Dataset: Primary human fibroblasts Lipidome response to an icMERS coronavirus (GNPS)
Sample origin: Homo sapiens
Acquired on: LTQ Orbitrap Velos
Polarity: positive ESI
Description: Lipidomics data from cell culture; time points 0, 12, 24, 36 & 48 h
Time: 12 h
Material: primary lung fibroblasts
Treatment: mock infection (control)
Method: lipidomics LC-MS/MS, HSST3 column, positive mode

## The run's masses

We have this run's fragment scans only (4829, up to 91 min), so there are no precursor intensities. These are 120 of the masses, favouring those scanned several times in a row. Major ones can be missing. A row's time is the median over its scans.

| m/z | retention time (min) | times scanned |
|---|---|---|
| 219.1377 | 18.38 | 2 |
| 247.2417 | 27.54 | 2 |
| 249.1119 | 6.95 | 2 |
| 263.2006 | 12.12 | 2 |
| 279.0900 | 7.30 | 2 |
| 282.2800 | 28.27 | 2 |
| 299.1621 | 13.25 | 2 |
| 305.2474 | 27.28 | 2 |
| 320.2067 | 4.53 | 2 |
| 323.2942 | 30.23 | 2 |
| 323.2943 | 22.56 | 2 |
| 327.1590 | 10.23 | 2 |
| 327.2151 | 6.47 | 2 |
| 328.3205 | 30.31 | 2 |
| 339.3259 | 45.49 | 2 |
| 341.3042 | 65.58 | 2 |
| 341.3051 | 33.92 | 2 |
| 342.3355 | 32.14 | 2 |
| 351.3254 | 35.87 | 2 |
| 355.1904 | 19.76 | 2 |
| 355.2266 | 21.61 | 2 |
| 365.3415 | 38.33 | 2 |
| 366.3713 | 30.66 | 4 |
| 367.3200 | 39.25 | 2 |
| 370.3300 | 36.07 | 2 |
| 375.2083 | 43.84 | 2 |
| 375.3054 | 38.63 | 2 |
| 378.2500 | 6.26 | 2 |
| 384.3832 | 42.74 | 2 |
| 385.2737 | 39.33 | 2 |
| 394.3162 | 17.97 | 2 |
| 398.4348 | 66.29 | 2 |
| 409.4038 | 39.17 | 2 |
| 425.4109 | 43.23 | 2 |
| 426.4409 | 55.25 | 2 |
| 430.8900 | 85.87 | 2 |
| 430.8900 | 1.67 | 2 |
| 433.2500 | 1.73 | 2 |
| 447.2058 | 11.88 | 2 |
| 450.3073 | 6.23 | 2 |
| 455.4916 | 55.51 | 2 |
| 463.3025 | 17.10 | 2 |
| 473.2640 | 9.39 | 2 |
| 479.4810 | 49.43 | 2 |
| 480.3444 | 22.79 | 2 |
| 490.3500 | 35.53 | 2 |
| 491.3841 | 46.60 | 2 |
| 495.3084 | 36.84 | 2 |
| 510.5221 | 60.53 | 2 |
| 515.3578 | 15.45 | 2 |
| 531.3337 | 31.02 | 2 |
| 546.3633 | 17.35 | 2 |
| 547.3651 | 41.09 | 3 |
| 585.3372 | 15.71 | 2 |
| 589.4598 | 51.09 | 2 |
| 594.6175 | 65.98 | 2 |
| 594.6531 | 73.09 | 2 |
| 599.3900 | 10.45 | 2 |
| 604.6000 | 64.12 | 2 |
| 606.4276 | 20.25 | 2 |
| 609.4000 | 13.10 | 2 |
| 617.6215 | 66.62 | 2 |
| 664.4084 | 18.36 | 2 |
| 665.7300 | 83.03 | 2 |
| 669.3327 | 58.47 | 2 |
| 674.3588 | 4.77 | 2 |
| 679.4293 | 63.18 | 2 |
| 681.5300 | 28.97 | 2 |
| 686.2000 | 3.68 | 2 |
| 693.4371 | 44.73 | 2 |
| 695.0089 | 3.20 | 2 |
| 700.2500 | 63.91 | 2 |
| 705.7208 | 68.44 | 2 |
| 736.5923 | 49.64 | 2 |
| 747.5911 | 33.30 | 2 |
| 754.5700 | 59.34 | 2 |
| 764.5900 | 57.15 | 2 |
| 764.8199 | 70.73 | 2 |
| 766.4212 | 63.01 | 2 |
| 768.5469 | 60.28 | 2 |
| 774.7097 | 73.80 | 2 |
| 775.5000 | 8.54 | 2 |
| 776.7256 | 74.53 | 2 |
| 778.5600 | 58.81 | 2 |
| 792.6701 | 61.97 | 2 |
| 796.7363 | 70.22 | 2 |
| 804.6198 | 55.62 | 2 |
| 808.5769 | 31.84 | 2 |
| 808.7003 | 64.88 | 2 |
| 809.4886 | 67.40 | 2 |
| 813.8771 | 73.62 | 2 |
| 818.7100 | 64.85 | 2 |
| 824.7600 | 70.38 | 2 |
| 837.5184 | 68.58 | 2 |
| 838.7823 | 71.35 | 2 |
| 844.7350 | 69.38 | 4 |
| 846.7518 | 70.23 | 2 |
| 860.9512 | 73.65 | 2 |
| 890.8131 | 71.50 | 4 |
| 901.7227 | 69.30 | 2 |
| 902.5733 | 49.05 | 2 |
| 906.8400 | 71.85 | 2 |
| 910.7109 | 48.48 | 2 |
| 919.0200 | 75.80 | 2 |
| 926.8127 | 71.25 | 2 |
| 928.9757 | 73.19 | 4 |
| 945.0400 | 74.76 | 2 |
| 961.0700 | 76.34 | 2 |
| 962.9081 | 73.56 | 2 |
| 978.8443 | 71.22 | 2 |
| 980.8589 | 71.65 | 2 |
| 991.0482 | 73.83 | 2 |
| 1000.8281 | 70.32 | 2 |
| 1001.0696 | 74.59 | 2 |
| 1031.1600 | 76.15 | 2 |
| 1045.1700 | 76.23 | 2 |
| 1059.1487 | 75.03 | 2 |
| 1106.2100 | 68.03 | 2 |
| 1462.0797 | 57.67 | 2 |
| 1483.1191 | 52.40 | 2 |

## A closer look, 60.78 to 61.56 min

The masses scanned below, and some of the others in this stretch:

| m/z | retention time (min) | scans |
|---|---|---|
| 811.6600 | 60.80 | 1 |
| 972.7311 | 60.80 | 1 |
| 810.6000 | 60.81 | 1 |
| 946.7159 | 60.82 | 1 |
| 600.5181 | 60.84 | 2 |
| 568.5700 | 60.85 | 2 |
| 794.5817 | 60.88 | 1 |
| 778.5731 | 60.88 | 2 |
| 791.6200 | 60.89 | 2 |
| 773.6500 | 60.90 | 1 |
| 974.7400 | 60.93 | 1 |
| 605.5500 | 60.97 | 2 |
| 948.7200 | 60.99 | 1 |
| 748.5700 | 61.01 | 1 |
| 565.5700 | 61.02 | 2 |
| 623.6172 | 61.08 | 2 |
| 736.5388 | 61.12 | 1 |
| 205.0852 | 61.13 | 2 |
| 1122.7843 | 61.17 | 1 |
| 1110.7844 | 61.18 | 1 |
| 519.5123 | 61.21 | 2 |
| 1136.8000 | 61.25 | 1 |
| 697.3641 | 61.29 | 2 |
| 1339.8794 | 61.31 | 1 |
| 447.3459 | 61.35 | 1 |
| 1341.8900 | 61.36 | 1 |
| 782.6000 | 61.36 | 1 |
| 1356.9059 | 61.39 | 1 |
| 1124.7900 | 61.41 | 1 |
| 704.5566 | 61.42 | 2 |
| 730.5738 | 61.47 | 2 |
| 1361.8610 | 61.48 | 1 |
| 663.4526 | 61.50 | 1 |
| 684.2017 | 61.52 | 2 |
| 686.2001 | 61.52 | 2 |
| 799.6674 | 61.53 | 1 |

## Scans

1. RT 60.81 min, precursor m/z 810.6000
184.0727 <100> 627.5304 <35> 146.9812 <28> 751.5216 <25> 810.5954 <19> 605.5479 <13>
Likely formula C46H84NO8P ([M+H]+, ion C46H85NO8P+). Class: Glycerophospholipids. A better scan would help confirm this.
Peak assignments: m/z 184.0727 C5H15NO4P+; m/z 605.5479 C39H73O4+; m/z 627.5304 C41H71O4+ loss of C5H14NO4P; m/z 751.5216 C43H76O8P+ loss of C3H9N; m/z 810.5954 C46H85NO8P+ (precursor)

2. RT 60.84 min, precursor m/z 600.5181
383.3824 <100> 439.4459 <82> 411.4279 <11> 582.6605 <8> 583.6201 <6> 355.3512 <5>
Ion formula C35H70NO6+; adduct and structure open. A better scan would help confirm this. Much of the strong signal is not assigned to this ion.

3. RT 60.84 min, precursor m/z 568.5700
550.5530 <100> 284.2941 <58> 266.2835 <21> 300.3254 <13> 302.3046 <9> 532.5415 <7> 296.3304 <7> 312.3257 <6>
Likely inorganic or metal-containing ion. A better scan would help confirm this.

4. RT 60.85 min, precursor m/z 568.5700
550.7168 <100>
Likely inorganic or metal-containing ion. A better scan would help confirm this.

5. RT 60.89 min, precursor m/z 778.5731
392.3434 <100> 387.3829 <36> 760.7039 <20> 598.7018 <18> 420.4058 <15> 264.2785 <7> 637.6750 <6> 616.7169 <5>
Ion formula C45H81NO7P+; adduct and structure open. Class: Glycerophospholipids. A better scan would help confirm this.
Peak assignments: m/z 387.3829 C24H51O3+

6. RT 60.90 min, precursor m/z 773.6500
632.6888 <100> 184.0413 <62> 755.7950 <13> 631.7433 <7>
Likely formula C44H89N2O6P ([M+H]+, ion C44H90N2O6P+). A better scan would help confirm this.

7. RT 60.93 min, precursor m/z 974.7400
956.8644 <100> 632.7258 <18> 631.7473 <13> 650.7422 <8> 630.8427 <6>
Tentative composition C54H102NO13+. What was isolated is the M+2 isotope of that ion.

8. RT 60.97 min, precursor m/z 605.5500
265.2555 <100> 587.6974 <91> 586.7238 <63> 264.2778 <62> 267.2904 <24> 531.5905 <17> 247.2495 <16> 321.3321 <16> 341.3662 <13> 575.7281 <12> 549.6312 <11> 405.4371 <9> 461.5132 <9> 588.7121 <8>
Tentative composition C39H73O4+.

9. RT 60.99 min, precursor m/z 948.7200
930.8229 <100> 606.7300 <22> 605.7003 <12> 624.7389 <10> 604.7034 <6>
Tentative composition C52H100NO13+. What was isolated is the M+2 isotope of that ion.

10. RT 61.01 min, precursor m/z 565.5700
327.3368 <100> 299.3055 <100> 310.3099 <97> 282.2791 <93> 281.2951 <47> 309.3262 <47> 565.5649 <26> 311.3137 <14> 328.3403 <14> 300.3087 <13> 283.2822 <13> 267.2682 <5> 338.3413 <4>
Tentatively N-[2-(hexadecanoylamino)ethyl]octadecanamide, CCCCCCCCCCCCCCCCCC(=O)NCCNC(=O)CCCCCCCCCCCCCCC or a related isomer (C36H72N2O2, [M+H]+).
Peak assignments: m/z 267.2682 C18H35O+; m/z 281.2951 C18H37N2+; m/z 282.2791 C18H36NO+; m/z 299.3055 C18H39N2O+; m/z 309.3262 C20H41N2+; m/z 310.3099 C20H40NO+; m/z 327.3368 C20H43N2O+; m/z 338.3413 C22H44NO+; m/z 565.5649 C36H73N2O2+ (precursor)
Possible structures for C36H72N2O2 [M+H]+ (probability): N-[2-(hexadecanoylamino)ethyl]octadecanamide, CCCCCCCCCCCCCCCCCC(=O)NCCNC(=O)CCCCCCCCCCCCCCC (42%); other (58%)

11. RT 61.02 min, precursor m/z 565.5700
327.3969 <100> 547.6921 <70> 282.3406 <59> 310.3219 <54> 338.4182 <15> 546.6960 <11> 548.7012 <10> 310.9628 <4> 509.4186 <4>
Ion formula C36H73N2O2+; adduct and structure open. A better scan would help confirm this.

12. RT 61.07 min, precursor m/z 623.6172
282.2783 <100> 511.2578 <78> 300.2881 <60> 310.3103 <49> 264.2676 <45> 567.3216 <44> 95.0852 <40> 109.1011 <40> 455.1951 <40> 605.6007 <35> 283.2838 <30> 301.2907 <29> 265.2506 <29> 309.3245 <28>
Likely inorganic or metal-containing ion. A better scan would help confirm this.

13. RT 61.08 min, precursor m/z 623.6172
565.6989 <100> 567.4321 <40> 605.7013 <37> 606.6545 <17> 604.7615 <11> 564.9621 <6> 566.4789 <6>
Likely inorganic or metal-containing ion. A better scan would help confirm this.

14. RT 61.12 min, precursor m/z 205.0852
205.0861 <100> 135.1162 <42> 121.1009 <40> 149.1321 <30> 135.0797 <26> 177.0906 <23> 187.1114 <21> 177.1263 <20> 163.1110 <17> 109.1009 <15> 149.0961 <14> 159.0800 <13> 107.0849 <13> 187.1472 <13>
Ion formula C12H13O3+; adduct and structure open.

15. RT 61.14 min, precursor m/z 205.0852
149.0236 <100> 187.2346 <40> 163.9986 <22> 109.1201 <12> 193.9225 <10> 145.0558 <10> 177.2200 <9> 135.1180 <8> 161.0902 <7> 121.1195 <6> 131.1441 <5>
Tentative composition C12H13O3+.
Peak assignments: m/z 149.0236 C8H5O3+ loss of C4H8

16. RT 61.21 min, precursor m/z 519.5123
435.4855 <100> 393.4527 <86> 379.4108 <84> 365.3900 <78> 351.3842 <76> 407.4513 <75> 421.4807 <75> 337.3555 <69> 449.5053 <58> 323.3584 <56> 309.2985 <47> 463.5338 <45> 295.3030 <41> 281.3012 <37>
Tentative composition C35H67O2+. A better scan would help confirm this. Much of the strong signal is not assigned to this ion.

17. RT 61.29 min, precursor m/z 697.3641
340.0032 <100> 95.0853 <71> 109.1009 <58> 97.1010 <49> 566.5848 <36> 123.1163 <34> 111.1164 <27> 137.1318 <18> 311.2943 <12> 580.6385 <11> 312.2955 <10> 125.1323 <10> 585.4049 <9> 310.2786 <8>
By mass alone: 137.1318 C10H17+, 125.1323 C9H17+, 123.1163 C9H15+, 111.1164 C8H15+, 109.1009 C8H13+, 97.1010 C7H13+, 95.0853 C7H11+. Formula: undetermined. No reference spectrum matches.

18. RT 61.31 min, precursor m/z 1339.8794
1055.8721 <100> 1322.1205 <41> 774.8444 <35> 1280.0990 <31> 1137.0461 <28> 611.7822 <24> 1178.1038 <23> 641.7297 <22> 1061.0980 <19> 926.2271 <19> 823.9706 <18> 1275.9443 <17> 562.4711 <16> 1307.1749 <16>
Tentative composition C68H127N2O23+. Another ion of the same compound would help confirm this.

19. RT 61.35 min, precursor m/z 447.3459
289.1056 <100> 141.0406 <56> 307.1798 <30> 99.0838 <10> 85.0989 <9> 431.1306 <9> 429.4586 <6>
Tentative composition C28H47O4+. A better scan would help confirm this. Much of the strong signal is not assigned to this ion.

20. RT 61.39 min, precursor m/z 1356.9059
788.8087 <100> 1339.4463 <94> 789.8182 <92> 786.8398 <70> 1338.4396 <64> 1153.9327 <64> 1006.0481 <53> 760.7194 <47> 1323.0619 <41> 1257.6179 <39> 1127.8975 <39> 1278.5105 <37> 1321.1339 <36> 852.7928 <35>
Tentative composition C68H130N3O23+. Another ion of the same compound would help confirm this. Much of the strong signal is not assigned to this ion.

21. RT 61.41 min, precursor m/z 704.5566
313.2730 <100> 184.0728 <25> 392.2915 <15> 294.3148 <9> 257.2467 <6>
Lipid PE O-34:1 (C39H78NO7P, [M+H]+); chains and positions are not fixed.
Peak assignments: m/z 184.0728 C5H15NO4P+; m/z 257.2467 C16H33O2+; m/z 294.3148 C20H40N+; m/z 313.2730 C19H37O3+; m/z 392.2915 C20H43NO4P+

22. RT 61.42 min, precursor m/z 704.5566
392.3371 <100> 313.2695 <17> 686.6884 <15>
Ion formula C39H79NO7P+; adduct and structure open. A better scan would help confirm this.

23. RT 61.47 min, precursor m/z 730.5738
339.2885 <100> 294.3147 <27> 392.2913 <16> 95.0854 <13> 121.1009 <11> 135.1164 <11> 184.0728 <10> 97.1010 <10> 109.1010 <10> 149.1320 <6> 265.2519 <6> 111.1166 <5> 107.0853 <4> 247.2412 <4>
Ion formula C41H81NO7P+; adduct and structure open.
Peak assignments: m/z 95.0854 C7H11+; m/z 97.1010 C7H13+; m/z 107.0853 C8H11+; m/z 109.1010 C8H13+; m/z 111.1166 C8H15+; m/z 121.1009 C9H13+; m/z 135.1164 C10H15+; m/z 149.1320 C11H17+; m/z 184.0728 C5H15NO4P+; m/z 247.2412 C18H31+; m/z 265.2519 C18H33O+; m/z 294.3147 C20H40N+; m/z 339.2885 C21H39O3+

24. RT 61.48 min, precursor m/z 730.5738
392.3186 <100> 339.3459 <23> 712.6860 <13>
Ion formula C41H81NO7P+; adduct and structure open. A better scan would help confirm this.

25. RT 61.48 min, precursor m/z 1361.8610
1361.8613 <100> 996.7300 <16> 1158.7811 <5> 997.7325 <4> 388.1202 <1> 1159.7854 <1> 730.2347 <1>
Likely formula C68H126N2O23 ([M+Na]+, ion C68H126N2NaO23+).
Peak assignments: m/z 1158.7811 C60H113NNaO18+; m/z 1361.8613 C68H126N2NaO23+ (precursor)
Possible structures for C68H126N2O23 [M+Na]+ (probability): Gb4Cer d18:1/24:0, CCCCCCCCCCCCCC=CC(O)C(COC1OC(CO)C(OC2OC(CO)C(OC3OC(CO)C(O)C(OC4OC(CO)C(O)C(O)C4NC(C)=O)C3O)C(O)C2O)C(O)C1O)NC(=O)CCCCCCCCCCCCCCCCCCCCCCC (12%); other (88%)

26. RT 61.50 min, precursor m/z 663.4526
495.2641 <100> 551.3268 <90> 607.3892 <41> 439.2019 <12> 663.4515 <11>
[M+H]+ of C42H63O4P; probably Tris(2,4-di-tert-butylphenyl)phosphate, CC(C)(C)c1ccc(OP(=O)(Oc2ccc(C(C)(C)C)cc2C(C)(C)C)Oc2ccc(C(C)(C)C)cc2C(C)(C)C)c(C(C)(C)C)c1 or a near isomer.
Peak assignments: m/z 439.2019 C26H32O4P+; m/z 495.2641 C30H40O4P+ loss of C12H24; m/z 551.3268 C34H48O4P+ loss of C8H16; m/z 607.3892 C38H56O4P+ loss of C4H8; m/z 663.4515 C42H64O4P+ (precursor)
Possible structures for C42H63O4P [M+H]+ (probability): Tris(2,4-di-tert-butylphenyl)phosphate, CC(C)(C)c1ccc(OP(=O)(Oc2ccc(C(C)(C)C)cc2C(C)(C)C)Oc2ccc(C(C)(C)C)cc2C(C)(C)C)c(C(C)(C)C)c1 (40%); tris(3,5-ditert-butylphenyl) phosphate, CC(C)(C)c1cc(OP(=O)(Oc2cc(C(C)(C)C)cc(C(C)(C)C)c2)Oc2cc(C(C)(C)C)cc(C(C)(C)C)c2)cc(C(C)(C)C)c1 (4%); other (56%)

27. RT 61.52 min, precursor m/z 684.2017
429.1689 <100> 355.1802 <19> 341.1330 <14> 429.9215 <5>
Likely siloxane background ion. A better scan would help confirm this.

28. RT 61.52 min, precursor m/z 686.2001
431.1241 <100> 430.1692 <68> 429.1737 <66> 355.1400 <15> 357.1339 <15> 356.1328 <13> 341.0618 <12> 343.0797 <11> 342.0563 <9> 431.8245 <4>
Likely siloxane background ion. A better scan would help confirm this.

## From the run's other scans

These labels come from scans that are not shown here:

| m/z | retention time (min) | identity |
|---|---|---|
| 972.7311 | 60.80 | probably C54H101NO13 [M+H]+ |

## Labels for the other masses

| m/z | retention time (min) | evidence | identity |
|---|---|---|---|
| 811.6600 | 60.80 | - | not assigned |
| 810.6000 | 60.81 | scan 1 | probably C46H84NO8P [M+H]+ |
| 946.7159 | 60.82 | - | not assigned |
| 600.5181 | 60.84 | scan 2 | probably C35H70NO6+ (the spectrum may be mixed) |
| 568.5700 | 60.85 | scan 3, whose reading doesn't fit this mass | not assigned |
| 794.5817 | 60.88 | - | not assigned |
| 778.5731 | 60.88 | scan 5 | probably C45H81NO7P+ |
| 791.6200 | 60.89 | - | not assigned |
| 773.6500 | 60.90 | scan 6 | probably C44H89N2O6P [M+H]+ |
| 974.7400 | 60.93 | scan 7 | perhaps an isotope peak of C54H102NO13+ |
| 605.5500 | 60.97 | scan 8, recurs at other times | tentatively C39H73O4+ (perhaps background, or a peak's tail) |
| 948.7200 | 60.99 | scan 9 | perhaps an isotope peak of C52H100NO13+ |
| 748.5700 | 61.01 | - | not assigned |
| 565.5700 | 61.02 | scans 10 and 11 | tentatively N-[2-(hexadecanoylamino)ethyl]octadecanamide or an isomer, C36H72N2O2 [M+H]+, usually a lab contaminant |
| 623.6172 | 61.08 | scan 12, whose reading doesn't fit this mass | not assigned |
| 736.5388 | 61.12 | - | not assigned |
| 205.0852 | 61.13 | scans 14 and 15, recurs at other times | probably C12H13O3+ (perhaps background, or a peak's tail) |
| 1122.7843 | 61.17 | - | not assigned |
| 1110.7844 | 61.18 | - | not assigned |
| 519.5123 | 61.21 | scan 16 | tentatively C35H67O2+ (the spectrum may be mixed) |
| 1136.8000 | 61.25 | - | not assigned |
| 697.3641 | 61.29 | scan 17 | not assigned |
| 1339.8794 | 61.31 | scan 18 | tentatively C68H127N2O23+ |
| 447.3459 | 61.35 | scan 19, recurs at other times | tentatively C28H47O4+ (the spectrum may be mixed) (perhaps background, or a peak's tail) |
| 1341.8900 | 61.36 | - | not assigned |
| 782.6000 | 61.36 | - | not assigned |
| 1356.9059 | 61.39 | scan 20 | tentatively C68H130N3O23+ (the spectrum may be mixed) |
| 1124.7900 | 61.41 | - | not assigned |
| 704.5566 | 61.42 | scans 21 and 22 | PE O-34:1, C39H78NO7P [M+H]+ |
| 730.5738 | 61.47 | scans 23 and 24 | C41H81NO7P+ |
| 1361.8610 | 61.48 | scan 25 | probably C68H126N2O23 [M+Na]+ |
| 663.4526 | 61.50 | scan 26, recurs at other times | likely Tris(2,4-di-tert-butylphenyl)phosphate or an isomer, C42H63O4P [M+H]+, usually a lab contaminant (perhaps background, or a peak's tail) |
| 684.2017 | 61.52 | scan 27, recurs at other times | probably a siloxane background ion (perhaps background, or a peak's tail) |
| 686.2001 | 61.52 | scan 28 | probably a siloxane background ion |
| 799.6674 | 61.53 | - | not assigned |